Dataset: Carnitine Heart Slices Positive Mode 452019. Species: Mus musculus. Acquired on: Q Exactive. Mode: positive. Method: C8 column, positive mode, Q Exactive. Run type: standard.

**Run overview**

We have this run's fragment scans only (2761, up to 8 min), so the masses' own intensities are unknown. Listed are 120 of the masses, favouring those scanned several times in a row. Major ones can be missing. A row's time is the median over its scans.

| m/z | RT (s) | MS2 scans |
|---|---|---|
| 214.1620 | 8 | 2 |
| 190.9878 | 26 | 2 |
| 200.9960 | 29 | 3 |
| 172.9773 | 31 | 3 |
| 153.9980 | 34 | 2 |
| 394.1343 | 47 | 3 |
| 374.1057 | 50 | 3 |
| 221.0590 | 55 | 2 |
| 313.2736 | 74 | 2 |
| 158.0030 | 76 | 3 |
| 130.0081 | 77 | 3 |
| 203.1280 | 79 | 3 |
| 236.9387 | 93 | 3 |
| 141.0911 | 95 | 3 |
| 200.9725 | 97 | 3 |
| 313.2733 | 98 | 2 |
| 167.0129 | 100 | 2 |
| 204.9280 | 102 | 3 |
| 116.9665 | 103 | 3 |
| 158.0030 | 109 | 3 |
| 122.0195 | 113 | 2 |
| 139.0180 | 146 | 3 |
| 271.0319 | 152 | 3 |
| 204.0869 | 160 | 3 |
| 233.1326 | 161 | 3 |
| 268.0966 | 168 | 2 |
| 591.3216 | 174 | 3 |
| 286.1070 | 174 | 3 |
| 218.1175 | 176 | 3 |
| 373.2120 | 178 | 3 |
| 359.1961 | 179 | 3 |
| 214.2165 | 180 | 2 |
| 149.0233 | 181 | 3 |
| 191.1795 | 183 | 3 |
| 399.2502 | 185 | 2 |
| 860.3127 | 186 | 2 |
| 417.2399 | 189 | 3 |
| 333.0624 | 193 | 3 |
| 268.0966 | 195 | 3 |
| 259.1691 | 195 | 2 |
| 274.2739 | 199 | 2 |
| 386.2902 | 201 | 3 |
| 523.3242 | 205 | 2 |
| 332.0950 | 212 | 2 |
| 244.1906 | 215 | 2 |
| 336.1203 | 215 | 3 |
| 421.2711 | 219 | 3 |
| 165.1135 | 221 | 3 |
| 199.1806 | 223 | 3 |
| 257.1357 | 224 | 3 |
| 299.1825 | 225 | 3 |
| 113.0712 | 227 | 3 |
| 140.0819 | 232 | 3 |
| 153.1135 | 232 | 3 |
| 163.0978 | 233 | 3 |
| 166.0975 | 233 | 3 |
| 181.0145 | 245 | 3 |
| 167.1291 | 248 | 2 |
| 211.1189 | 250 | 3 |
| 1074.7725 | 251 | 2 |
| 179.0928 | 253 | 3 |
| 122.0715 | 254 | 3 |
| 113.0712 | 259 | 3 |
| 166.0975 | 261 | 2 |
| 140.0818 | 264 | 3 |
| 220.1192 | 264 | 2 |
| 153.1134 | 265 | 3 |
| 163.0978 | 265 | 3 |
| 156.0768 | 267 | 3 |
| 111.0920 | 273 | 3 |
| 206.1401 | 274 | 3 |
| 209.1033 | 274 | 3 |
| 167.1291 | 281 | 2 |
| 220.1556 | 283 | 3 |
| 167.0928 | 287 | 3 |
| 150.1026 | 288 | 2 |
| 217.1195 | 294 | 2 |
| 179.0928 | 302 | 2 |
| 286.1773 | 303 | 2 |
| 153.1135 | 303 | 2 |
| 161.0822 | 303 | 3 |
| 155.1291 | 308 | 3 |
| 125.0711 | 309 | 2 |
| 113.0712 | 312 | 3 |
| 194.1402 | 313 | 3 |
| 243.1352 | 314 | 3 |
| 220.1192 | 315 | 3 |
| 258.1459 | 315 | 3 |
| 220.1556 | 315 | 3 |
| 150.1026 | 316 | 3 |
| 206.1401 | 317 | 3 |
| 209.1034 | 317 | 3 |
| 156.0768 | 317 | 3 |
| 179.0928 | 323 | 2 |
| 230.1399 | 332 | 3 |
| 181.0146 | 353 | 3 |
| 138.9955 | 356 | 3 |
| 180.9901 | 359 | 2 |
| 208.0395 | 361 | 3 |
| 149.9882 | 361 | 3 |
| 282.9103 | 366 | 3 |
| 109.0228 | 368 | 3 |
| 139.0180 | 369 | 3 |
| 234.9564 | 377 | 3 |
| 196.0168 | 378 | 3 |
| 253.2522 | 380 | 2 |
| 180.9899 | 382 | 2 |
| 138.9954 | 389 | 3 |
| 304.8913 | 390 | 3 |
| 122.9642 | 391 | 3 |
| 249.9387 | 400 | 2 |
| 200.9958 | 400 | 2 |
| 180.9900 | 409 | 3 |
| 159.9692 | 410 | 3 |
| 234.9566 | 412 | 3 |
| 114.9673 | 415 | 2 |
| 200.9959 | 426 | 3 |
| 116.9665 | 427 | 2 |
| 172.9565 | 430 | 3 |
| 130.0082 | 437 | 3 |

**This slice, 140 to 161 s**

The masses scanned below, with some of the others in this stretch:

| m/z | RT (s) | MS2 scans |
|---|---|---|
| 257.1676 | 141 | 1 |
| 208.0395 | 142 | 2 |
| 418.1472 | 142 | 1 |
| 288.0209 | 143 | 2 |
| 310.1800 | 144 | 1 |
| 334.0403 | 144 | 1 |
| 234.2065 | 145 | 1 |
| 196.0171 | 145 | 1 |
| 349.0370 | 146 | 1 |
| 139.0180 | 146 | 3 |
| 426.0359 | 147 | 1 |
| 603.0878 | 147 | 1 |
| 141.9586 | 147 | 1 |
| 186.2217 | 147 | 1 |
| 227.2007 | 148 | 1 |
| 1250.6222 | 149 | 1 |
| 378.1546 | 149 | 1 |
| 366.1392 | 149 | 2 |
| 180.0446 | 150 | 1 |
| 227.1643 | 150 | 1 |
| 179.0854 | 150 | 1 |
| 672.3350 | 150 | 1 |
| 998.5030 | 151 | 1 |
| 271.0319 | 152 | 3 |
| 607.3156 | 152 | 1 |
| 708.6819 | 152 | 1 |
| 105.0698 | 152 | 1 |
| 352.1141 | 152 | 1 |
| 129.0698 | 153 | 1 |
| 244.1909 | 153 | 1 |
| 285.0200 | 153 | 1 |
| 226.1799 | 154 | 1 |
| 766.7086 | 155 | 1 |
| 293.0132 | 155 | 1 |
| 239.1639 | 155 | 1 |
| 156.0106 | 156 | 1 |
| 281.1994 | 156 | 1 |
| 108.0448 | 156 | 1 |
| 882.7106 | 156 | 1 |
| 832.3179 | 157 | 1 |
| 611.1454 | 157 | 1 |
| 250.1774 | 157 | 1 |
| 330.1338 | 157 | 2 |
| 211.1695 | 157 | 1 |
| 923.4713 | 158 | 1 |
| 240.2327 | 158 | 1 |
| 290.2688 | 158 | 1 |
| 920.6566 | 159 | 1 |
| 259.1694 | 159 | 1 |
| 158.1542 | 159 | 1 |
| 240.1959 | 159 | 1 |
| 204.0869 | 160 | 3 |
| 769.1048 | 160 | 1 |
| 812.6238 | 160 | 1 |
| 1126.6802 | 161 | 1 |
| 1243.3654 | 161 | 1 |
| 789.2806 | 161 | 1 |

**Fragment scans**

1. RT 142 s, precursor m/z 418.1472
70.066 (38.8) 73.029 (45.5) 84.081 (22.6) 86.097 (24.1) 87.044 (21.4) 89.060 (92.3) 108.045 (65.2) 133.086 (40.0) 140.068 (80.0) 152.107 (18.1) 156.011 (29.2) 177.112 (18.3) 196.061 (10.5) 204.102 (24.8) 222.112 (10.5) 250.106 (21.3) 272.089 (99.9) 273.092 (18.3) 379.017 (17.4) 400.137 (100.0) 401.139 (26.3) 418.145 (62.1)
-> Neutral losses: H2O to 400.137, C6H10O4 to 272.089. Ranked ion formulas (unconfirmed): C19H25NNaO8+, score 0.85. The first would be C19H25NO8 as [M+Na]+. Assuming C19H25NNaO8+: assigned product ions: 400.137 C19H23NNaO7+, 272.089 C13H15NNaO4+, 222.112 C12H16NO3+, 204.102 C12H14NO2+, 196.061 C9H10NO4+, 177.112 C8H17O4+, 152.107 C9H14NO+, 140.068 C5H11NNaO2+, 133.086 C6H13O3+, 108.045 C6H6NO+, 89.060 C4H9O2+, 87.044 C4H7O2+, 86.097 C5H12N+, 84.081 C5H10N+, 73.029 C3H5O2+, 70.066 C4H8N+. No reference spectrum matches.

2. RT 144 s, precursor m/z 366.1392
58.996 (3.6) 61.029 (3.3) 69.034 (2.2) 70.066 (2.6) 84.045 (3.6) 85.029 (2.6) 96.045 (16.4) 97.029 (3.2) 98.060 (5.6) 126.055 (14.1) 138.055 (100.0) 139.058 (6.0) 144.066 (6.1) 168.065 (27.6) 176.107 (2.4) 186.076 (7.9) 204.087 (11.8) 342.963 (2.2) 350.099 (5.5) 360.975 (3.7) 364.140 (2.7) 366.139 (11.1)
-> Gal.beta.1-4GlcNAc, CC(=O)NC1C(O)OC(CO)C(OC2OC(CO)C(O)C(O)C2O)C1O or a close isomer (C14H25NO11, [M+H-H2O]+).
Peak formulas, by exact mass:
  m/z 366.139 precursor
  m/z 204.087 C8H14NO5+ (loss of C6H10O5)
  m/z 186.076 C8H12NO4+ (loss of C6H12O6)
  m/z 168.065 C8H10NO3+ (loss of C6H14O7)
  m/z 144.066 C6H10NO3+
  m/z 138.055 C7H8NO2+
  m/z 126.055 C6H8NO2+
  m/z 98.060 C5H8NO+
  m/z 96.045 C5H6NO+
Structure candidates for C14H25NO11 [M+H-H2O]+, most likely first:
  Gal.beta.1-4GlcNAc, CC(=O)NC1C(O)OC(CO)C(OC2OC(CO)C(O)C(O)C2O)C1O: 0.32
  Glycan Lacto-N-biose, CC(=O)NC1C(O)OC(CO)C(O)C1OC1OC(CO)C(O)C(O)C1O: 0.06
  none of these: 0.62

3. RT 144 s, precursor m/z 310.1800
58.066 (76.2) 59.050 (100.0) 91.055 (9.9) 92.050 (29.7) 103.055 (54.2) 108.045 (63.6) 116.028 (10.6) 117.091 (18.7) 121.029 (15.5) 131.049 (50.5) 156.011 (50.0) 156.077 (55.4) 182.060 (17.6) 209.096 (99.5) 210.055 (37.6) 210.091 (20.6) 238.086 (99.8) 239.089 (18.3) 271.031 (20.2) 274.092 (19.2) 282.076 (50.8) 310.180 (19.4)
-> Best ion formula, uncertain: C20H24NO2+.
Peak formulas, by exact mass:
  m/z 310.180 precursor
  m/z 238.086 C15H12NO2+ (loss of C5H12)
  m/z 210.055 C13H8NO2+ (loss of C7H16)
  m/z 209.096 C15H13O+ (loss of C5H11NO)
  m/z 182.060 C12H8NO+ (loss of C8H16O)
  m/z 131.049 C9H7O+ (loss of C11H17NO)
  m/z 121.029 C7H5O2+ (loss of C13H19N)
  m/z 117.091 C6H13O2+ (loss of C14H11N)
  m/z 108.045 C6H6NO+
  m/z 103.055 C8H7+
  m/z 92.050 C6H6N+
  m/z 91.055 C7H7+
  m/z 59.050 C3H7O+
  m/z 58.066 C3H8N+

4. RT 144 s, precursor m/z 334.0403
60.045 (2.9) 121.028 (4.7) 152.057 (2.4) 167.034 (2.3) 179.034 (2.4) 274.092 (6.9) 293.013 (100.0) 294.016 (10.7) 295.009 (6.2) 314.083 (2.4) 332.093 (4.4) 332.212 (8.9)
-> Ranked ion formulas (unconfirmed): C11H12NO11+, score 0.53. The first would be C11H11NO11 as [M+H]+. Assuming C11H12NO11+: peaks explained: 293.013 C9H9O11+, 121.028 C7H5O2+. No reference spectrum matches.

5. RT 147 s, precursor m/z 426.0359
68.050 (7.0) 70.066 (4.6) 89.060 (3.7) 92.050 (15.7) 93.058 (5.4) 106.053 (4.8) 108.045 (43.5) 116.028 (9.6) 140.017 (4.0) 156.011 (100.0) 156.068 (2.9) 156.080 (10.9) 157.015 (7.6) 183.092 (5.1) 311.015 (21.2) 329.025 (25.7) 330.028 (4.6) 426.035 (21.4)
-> Ion C15H16N5O4S3+, likely [M+H]+ of C15H15N5O4S3; structure open. Class: Benzene and substituted derivatives.
Peak formulas, by exact mass:
  m/z 426.035 precursor
  m/z 329.025 C10H11N5O4S2+•
  m/z 311.015 C10H9N5O3S2+•
  m/z 156.080 C11H10N+
  m/z 156.011 C6H6NO2S+
  m/z 116.028 C3H6N3S+
  m/z 108.045 C6H6NO+
  m/z 92.050 C6H6N+
  m/z 70.066 C4H8N+
  m/z 68.050 C4H6N+
Structure candidates for C15H15N5O4S3 [M+H]+, most likely first:
  Cc1nnc(NS(=O)(=O)c2ccc(NS(=O)(=O)c3ccc(N)cc3)cc2)s1 (in silico): 0.22
  none of these: 0.78

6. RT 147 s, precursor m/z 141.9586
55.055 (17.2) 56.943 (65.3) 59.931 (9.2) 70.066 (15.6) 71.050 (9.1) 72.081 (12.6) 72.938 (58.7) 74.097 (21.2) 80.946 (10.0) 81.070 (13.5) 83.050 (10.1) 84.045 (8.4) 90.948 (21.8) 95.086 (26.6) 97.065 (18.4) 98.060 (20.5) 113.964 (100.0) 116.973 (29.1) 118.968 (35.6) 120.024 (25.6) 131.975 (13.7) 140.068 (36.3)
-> Reads as iron adduct ion (FeC3H4NO2+).

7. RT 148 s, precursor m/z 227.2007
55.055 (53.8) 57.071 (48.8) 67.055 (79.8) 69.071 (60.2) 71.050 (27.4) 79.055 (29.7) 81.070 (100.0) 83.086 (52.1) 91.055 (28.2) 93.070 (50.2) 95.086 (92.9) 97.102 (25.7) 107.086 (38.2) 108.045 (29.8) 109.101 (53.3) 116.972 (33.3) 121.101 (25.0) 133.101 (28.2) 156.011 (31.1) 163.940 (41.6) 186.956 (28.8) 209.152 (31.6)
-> By mass alone: 109.101 C8H13+, 97.102 C7H13+, 95.086 C7H11+, 83.086 C6H11+, 81.070 C6H9+, 71.050 C4H7O+. No confident formula. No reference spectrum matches.

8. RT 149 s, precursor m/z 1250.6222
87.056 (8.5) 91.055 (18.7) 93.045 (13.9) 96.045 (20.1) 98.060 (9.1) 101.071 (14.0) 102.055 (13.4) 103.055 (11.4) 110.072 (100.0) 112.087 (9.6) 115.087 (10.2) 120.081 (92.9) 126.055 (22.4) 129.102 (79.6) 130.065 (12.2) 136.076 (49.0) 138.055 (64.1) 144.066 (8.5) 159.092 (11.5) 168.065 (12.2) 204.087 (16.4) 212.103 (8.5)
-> By mass alone: 168.065 C8H10NO3+, 159.092 C10H11N2+, 144.066 C6H10NO3+, 138.055 C7H8NO2+, 136.076 C8H10NO+, 130.065 C9H8N+, 129.102 C6H13N2O+, 126.055 C6H8NO2+, 120.081 C8H10N+, 115.087 C5H11N2O+, 112.087 C5H10N3+, 110.072 C5H8N3+, 103.055 C8H7+, 102.055 C4H8NO2+, 101.071 C4H9N2O+, 98.060 C5H8NO+, 96.045 C5H6NO+, 93.045 C5H5N2+, 91.055 C7H7+, 87.056 C3H7N2O+. Often a marker: 136.076 (tyrosine immonium), 120.081 (phenylalanine immonium), 110.072 (histidine immonium); isomers are possible. No confident formula. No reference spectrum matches.

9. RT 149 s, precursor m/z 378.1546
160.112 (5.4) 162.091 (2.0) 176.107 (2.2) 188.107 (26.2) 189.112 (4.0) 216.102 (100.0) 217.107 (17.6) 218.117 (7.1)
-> Composition C19H24NO7+; not identified further.
Peak formulas, by exact mass:
  m/z 218.117 C13H16NO2+ (loss of C6H8O5)
  m/z 216.102 C13H14NO2+ (loss of C6H10O5)
  m/z 188.107 C12H14NO+ (loss of C7H10O6)
  m/z 160.112 C11H14N+

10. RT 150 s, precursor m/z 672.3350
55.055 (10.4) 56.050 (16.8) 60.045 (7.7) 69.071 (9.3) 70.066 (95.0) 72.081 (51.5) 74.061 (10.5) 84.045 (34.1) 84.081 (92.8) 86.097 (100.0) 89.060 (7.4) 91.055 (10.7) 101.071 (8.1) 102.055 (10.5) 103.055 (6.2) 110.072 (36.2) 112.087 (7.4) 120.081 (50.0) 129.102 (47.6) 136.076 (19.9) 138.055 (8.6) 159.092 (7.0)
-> By mass alone: 159.092 C10H11N2+, 138.055 C7H8NO2+, 136.076 C8H10NO+, 129.102 C6H13N2O+, 120.081 C8H10N+, 112.087 C5H10N3+, 110.072 C5H8N3+, 103.055 C8H7+, 102.055 C4H8NO2+, 101.071 C4H9N2O+, 91.055 C7H7+, 89.060 C4H9O2+, 86.097 C5H12N+, 84.081 C5H10N+, 84.045 C4H6NO+, 74.061 C3H8NO+, 72.081 C4H10N+. Often a marker: 136.076 (tyrosine immonium), 120.081 (phenylalanine immonium), 110.072 (histidine immonium); isomers are possible. No confident formula. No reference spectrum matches.

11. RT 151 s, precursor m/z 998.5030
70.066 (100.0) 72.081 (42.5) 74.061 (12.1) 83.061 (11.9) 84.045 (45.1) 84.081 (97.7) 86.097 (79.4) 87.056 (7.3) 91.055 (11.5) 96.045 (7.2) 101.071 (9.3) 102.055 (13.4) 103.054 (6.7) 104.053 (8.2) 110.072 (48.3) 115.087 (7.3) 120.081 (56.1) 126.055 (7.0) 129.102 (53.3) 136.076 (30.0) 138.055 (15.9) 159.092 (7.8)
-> By mass alone: 159.092 C10H11N2+, 138.055 C7H8NO2+, 136.076 C8H10NO+, 129.102 C6H13N2O+, 126.055 C6H8NO2+, 120.081 C8H10N+, 115.087 C5H11N2O+, 110.072 C5H8N3+, 103.054 C8H7+, 102.055 C4H8NO2+, 101.071 C4H9N2O+, 96.045 C5H6NO+, 91.055 C7H7+, 87.056 C3H7N2O+, 86.097 C5H12N+, 84.081 C5H10N+, 84.045 C4H6NO+, 83.061 C4H7N2+, 74.061 C3H8NO+, 72.081 C4H10N+, 70.066 C4H8N+. Often a marker: 136.076 (tyrosine immonium), 120.081 (phenylalanine immonium), 110.072 (histidine immonium); isomers are possible. No confident formula. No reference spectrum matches.

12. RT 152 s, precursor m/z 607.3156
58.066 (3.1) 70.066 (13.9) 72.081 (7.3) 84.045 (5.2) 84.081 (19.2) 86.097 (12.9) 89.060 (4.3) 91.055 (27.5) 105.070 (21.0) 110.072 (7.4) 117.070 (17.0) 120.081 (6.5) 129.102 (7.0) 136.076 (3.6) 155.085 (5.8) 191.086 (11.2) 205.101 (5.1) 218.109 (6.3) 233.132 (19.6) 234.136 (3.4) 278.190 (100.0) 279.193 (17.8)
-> By mass alone: 155.085 C12H11+, 129.102 C6H13N2O+, 120.081 C8H10N+, 117.070 C9H9+, 110.072 C5H8N3+, 105.070 C8H9+, 91.055 C7H7+, 86.097 C5H12N+, 84.081 C5H10N+, 84.045 C4H6NO+, 72.081 C4H10N+. Often a marker: 91.055 (benzyl or tropylium), 84.081 (lysine or pipecolate immonium); isomers are possible. No confident formula. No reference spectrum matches.

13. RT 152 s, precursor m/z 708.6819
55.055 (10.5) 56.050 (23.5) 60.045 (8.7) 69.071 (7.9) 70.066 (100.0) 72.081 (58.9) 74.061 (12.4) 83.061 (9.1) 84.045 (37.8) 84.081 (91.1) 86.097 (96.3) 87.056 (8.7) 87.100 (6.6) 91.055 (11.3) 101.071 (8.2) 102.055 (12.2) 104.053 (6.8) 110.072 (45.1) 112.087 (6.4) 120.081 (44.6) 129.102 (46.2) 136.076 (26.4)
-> By mass alone: 136.076 C8H10NO+, 129.102 C6H13N2O+, 120.081 C8H10N+, 112.087 C5H10N3+, 110.072 C5H8N3+, 102.055 C4H8NO2+, 101.071 C4H9N2O+, 91.055 C7H7+, 87.056 C3H7N2O+, 86.097 C5H12N+, 84.081 C5H10N+, 84.045 C4H6NO+, 83.061 C4H7N2+, 74.061 C3H8NO+, 72.081 C4H10N+. Often a marker: 136.076 (tyrosine immonium), 120.081 (phenylalanine immonium), 110.072 (histidine immonium); isomers are possible. No confident formula. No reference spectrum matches.

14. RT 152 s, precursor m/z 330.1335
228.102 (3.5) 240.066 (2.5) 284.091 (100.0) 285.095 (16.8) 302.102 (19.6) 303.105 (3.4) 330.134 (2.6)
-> Ion C18H20NO5+, likely [M+H]+ of C18H19NO5; structure open.
Peak formulas, by exact mass:
  m/z 330.134 precursor
  m/z 302.102 C16H16NO5+ (loss of C2H4)
  m/z 284.091 C16H14NO4+ (loss of C2H6O)

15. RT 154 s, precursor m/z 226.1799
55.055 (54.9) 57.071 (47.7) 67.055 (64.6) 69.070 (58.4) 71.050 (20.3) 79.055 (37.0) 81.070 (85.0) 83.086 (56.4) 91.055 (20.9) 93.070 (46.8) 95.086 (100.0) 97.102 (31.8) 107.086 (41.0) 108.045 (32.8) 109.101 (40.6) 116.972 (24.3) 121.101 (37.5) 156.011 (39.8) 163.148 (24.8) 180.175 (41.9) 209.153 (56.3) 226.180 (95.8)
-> Composition C13H24NO2+; not identified further.
Peak formulas, by exact mass:
  m/z 226.180 precursor
  m/z 209.153 C13H21O2+ (loss of NH3)
  m/z 180.175 C12H22N+ (loss of CH2O2)
  m/z 163.148 C12H19+ (loss of CH5NO2)
  m/z 121.101 C9H13+ (loss of C4H11NO2)
  m/z 109.101 C8H13+ (loss of C5H11NO2)
  m/z 108.045 C6H6NO+
  m/z 107.086 C8H11+ (loss of C5H13NO2)
  m/z 97.102 C7H13+ (loss of C6H11NO2)
  m/z 95.086 C7H11+ (loss of C6H13NO2)
  m/z 93.070 C7H9+ (loss of C6H15NO2)
  m/z 91.055 C7H7+
  m/z 83.086 C6H11+ (loss of C7H13NO2)
  m/z 81.070 C6H9+ (loss of C7H15NO2)
  m/z 79.055 C6H7+ (loss of C7H17NO2)
  m/z 71.050 C4H7O+ (loss of C9H17NO)
  m/z 69.070 C5H9+ (loss of C8H15NO2)
  m/z 67.055 C5H7+ (loss of C8H17NO2)
  m/z 57.071 C4H9+ (loss of C9H15NO2)
  m/z 55.055 C4H7+ (loss of C9H17NO2)

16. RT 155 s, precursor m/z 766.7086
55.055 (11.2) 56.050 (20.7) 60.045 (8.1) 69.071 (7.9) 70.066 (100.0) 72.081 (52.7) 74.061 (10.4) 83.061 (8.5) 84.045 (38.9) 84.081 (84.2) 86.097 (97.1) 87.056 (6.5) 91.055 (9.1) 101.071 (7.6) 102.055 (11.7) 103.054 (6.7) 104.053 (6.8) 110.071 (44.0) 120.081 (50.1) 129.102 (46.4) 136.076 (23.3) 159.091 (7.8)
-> By mass alone: 159.091 C10H11N2+, 136.076 C8H10NO+, 129.102 C6H13N2O+, 120.081 C8H10N+, 110.071 C5H8N3+, 103.054 C8H7+, 102.055 C4H8NO2+, 101.071 C4H9N2O+, 91.055 C7H7+, 87.056 C3H7N2O+, 86.097 C5H12N+, 84.081 C5H10N+, 84.045 C4H6NO+, 83.061 C4H7N2+, 74.061 C3H8NO+, 72.081 C4H10N+, 70.066 C4H8N+. Often a marker: 136.076 (tyrosine immonium), 120.081 (phenylalanine immonium), 110.071 (histidine immonium); isomers are possible. No confident formula. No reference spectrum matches.

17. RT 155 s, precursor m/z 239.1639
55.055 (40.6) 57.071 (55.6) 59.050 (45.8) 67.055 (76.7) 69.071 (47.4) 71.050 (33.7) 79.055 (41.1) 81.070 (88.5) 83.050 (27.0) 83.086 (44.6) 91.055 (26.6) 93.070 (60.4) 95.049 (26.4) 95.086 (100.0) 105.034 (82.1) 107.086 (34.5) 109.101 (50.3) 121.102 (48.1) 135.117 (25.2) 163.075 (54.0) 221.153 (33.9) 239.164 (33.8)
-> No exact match. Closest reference: FA 18:3;O ([M+H]+ 295.2268), shifted by -56.0626 (-C4H8). 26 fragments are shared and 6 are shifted. Likely C14H22O3, observed as [M+H]+. The link is tentative.
Peak formulas, by exact mass:
  m/z 239.164 precursor
  m/z 221.153 C14H21O2+ (loss of H2O)
  m/z 135.117 C10H15+ (loss of C4H8O3)
  m/z 121.102 C9H13+ (loss of C5H10O3)
  m/z 109.101 C8H13+ (loss of C6H10O3)
  m/z 107.086 C8H11+ (loss of C6H12O3)
  m/z 95.086 C7H11+ (loss of C7H12O3)
  m/z 95.049 C6H7O+ (loss of C8H16O2)
  m/z 93.070 C7H9+ (loss of C7H14O3)
  m/z 91.055 C7H7+ (loss of C7H16O3)
  m/z 83.086 C6H11+ (loss of C8H12O3)
  m/z 83.050 C5H7O+ (loss of C9H16O2)
  m/z 81.070 C6H9+ (loss of C8H14O3)
  m/z 79.055 C6H7+ (loss of C8H16O3)
  m/z 71.050 C4H7O+ (loss of C10H16O2)
  m/z 69.071 C5H9+ (loss of C9H14O3)
  m/z 67.055 C5H7+ (loss of C9H16O3)
  m/z 57.071 C4H9+ (loss of C10H14O3)
  m/z 55.055 C4H7+ (loss of C10H16O3)

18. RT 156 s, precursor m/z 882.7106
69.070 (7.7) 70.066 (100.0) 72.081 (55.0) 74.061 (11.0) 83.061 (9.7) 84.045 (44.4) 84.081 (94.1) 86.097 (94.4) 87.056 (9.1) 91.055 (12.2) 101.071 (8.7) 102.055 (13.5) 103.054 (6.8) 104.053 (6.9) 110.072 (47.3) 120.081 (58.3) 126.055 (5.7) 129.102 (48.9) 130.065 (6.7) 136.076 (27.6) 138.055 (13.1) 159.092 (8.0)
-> By mass alone: 159.092 C10H11N2+, 138.055 C7H8NO2+, 136.076 C8H10NO+, 130.065 C9H8N+, 129.102 C6H13N2O+, 126.055 C6H8NO2+, 120.081 C8H10N+, 110.072 C5H8N3+, 103.054 C8H7+, 102.055 C4H8NO2+, 101.071 C4H9N2O+, 91.055 C7H7+, 87.056 C3H7N2O+, 86.097 C5H12N+, 84.081 C5H10N+, 84.045 C4H6NO+, 83.061 C4H7N2+, 74.061 C3H8NO+, 72.081 C4H10N+, 70.066 C4H8N+, 69.070 C5H9+. Often a marker: 136.076 (tyrosine immonium), 120.081 (phenylalanine immonium), 110.072 (histidine immonium); isomers are possible. No confident formula. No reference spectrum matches.

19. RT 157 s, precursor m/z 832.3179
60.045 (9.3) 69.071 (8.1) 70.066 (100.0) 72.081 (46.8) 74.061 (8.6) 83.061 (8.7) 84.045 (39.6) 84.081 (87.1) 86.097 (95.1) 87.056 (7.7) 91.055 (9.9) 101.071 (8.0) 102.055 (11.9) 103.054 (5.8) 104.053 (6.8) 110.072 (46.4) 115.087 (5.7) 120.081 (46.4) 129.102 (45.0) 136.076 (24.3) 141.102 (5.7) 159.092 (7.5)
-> By mass alone: 159.092 C10H11N2+, 141.102 C7H13N2O+, 136.076 C8H10NO+, 129.102 C6H13N2O+, 120.081 C8H10N+, 115.087 C5H11N2O+, 110.072 C5H8N3+, 103.054 C8H7+, 102.055 C4H8NO2+, 101.071 C4H9N2O+, 91.055 C7H7+, 87.056 C3H7N2O+, 86.097 C5H12N+, 84.081 C5H10N+, 84.045 C4H6NO+, 83.061 C4H7N2+, 74.061 C3H8NO+, 72.081 C4H10N+. Often a marker: 136.076 (tyrosine immonium), 120.081 (phenylalanine immonium), 110.072 (histidine immonium); isomers are possible. No confident formula. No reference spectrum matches.

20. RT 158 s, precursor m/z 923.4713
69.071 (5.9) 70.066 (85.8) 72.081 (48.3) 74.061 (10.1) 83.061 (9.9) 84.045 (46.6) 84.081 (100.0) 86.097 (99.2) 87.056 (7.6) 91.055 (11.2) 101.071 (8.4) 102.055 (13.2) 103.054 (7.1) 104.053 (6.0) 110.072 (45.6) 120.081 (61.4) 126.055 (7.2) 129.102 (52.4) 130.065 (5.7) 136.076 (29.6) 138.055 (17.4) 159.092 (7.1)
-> By mass alone: 159.092 C10H11N2+, 138.055 C7H8NO2+, 136.076 C8H10NO+, 130.065 C9H8N+, 129.102 C6H13N2O+, 126.055 C6H8NO2+, 120.081 C8H10N+, 110.072 C5H8N3+, 103.054 C8H7+, 102.055 C4H8NO2+, 101.071 C4H9N2O+, 91.055 C7H7+, 87.056 C3H7N2O+, 86.097 C5H12N+, 84.081 C5H10N+, 84.045 C4H6NO+, 83.061 C4H7N2+, 74.061 C3H8NO+, 72.081 C4H10N+. Often a marker: 136.076 (tyrosine immonium), 120.081 (phenylalanine immonium), 110.072 (histidine immonium); isomers are possible. No confident formula. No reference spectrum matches.

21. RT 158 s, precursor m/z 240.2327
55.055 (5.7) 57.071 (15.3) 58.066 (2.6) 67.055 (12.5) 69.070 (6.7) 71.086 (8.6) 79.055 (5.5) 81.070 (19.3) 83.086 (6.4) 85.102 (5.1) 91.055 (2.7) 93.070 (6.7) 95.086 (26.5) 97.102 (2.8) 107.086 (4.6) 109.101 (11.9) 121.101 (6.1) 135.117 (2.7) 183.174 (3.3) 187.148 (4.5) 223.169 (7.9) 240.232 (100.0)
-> Composition C15H30NO+; not identified further.
Peak formulas, by exact mass:
  m/z 240.232 precursor
  m/z 183.174 C12H23O+ (loss of C3H7N)
  m/z 121.101 C9H13+
  m/z 109.101 C8H13+ (loss of C7H17NO)
  m/z 107.086 C8H11+
  m/z 97.102 C7H13+ (loss of C8H17NO)
  m/z 95.086 C7H11+ (loss of C8H19NO)
  m/z 93.070 C7H9+
  m/z 91.055 C7H7+
  m/z 85.102 C6H13+ (loss of C9H17NO)
  m/z 83.086 C6H11+ (loss of C9H19NO)
  m/z 81.070 C6H9+ (loss of C9H21NO)
  m/z 79.055 C6H7+
  m/z 71.086 C5H11+ (loss of C10H19NO)
  m/z 69.070 C5H9+ (loss of C10H21NO)
  m/z 67.055 C5H7+ (loss of C10H23NO)
  m/z 58.066 C3H8N+ (loss of C12H22O)
  m/z 57.071 C4H9+ (loss of C11H21NO)
  m/z 55.055 C4H7+ (loss of C11H23NO)

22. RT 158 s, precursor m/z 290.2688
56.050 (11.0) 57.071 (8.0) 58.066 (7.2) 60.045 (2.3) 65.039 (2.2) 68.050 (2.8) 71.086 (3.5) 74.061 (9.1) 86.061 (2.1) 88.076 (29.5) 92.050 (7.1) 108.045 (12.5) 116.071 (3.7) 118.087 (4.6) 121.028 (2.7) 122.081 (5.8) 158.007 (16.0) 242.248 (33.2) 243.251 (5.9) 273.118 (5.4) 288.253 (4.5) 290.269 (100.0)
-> Composition C16H36NO3+; not identified further.
Peak formulas, by exact mass:
  m/z 290.269 precursor
  m/z 242.248 C15H32NO+ (loss of CH4O2)
  m/z 122.081 C4H12NO3+ (loss of C12H24)
  m/z 118.087 C5H12NO2+ (loss of C11H24O)
  m/z 116.071 C5H10NO2+
  m/z 88.076 C4H10NO+
  m/z 86.061 C4H8NO+
  m/z 74.061 C3H8NO+
  m/z 71.086 C5H11+
  m/z 68.050 C4H6N+
  m/z 65.039 C5H5+
  m/z 60.045 C2H6NO+
  m/z 58.066 C3H8N+
  m/z 57.071 C4H9+
  m/z 56.050 C3H6N+

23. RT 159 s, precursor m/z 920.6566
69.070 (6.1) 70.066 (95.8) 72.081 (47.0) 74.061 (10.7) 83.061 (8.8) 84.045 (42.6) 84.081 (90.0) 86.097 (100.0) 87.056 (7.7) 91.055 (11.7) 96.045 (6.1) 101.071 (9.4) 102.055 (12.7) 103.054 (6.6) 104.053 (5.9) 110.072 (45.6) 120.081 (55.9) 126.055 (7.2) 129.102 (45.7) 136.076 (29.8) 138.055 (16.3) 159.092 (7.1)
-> By mass alone: 159.092 C10H11N2+, 138.055 C7H8NO2+, 136.076 C8H10NO+, 129.102 C6H13N2O+, 126.055 C6H8NO2+, 120.081 C8H10N+, 110.072 C5H8N3+, 103.054 C8H7+, 102.055 C4H8NO2+, 101.071 C4H9N2O+, 96.045 C5H6NO+, 91.055 C7H7+, 87.056 C3H7N2O+, 86.097 C5H12N+, 84.081 C5H10N+, 84.045 C4H6NO+, 83.061 C4H7N2+, 74.061 C3H8NO+, 72.081 C4H10N+, 70.066 C4H8N+, 69.070 C5H9+. Often a marker: 136.076 (tyrosine immonium), 120.081 (phenylalanine immonium), 110.072 (histidine immonium); isomers are possible. No confident formula. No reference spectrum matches.

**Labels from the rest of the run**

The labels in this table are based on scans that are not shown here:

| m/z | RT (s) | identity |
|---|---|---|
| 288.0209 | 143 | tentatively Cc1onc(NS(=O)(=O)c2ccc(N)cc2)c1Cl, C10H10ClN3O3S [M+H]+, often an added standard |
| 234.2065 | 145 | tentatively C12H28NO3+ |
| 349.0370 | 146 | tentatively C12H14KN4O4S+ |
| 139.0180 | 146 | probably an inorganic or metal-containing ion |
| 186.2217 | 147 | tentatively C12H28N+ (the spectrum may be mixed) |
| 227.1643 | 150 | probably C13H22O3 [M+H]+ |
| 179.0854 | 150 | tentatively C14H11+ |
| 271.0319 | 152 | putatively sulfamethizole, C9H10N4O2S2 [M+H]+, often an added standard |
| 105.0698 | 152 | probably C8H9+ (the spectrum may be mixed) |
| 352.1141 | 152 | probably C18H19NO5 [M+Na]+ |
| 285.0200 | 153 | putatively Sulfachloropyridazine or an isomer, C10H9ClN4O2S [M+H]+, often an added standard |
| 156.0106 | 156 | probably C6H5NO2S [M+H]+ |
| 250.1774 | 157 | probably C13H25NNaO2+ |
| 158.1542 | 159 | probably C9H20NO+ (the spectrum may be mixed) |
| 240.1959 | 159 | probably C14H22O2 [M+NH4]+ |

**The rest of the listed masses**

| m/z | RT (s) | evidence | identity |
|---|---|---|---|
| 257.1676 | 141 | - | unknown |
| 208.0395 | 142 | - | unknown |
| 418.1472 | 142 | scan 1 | unknown |
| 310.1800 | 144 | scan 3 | tentatively C20H24NO2+ |
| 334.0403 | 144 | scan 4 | unknown |
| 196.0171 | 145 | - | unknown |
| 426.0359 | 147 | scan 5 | probably C15H15N5O4S3 [M+H]+ |
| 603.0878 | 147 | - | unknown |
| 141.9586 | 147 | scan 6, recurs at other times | probably an iron adduct ion (perhaps background, or a peak's tail) |
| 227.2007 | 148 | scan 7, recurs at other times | unknown (perhaps background, or a peak's tail) |
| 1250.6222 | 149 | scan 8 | unknown |
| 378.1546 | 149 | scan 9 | C19H24NO7+ |
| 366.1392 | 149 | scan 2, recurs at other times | Gal.beta.1-4GlcNAc or an isomer, C14H25NO11 [M+H-H2O]+ (perhaps background, or a peak's tail) |
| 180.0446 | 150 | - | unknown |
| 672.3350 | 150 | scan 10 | unknown |
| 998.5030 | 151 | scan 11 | unknown |
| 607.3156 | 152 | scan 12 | unknown |
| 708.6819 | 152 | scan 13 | unknown |
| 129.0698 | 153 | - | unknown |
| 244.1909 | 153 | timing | probably [M+NH4]+ of the molecule that gives 227.1643 (C13H22O3) |
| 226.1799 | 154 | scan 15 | C13H24NO2+ |
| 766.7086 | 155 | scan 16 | unknown |
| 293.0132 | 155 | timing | probably [M+Na]+ of the molecule that gives 271.0319 (putatively sulfamethizole), often an added standard |
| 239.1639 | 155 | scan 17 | probably C14H22O3 [M+H]+ |
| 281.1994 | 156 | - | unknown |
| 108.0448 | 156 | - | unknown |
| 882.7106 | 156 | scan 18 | unknown |
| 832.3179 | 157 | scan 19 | unknown |
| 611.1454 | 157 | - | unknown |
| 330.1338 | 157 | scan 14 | probably C18H19NO5 [M+H]+ |
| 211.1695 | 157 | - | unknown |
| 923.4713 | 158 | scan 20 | unknown |
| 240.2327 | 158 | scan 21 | C15H30NO+ |
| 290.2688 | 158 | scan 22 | C16H36NO3+ |
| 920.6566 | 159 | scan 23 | unknown |
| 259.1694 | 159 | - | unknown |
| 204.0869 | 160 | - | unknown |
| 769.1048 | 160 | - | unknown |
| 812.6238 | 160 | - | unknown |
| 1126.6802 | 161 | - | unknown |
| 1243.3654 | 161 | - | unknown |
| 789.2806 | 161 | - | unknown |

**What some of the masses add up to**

- At 150 s, 2 masses probably come from one molecule, C13H22O3: 227.1643 [M+H]+ and 244.1909 [M+NH4]+.
- At 152 s, 2 masses probably come from one molecule, putatively sulfamethizole (C9H10N4O2S2), often an added standard: 271.0319 [M+H]+ and 293.0132 [M+Na]+.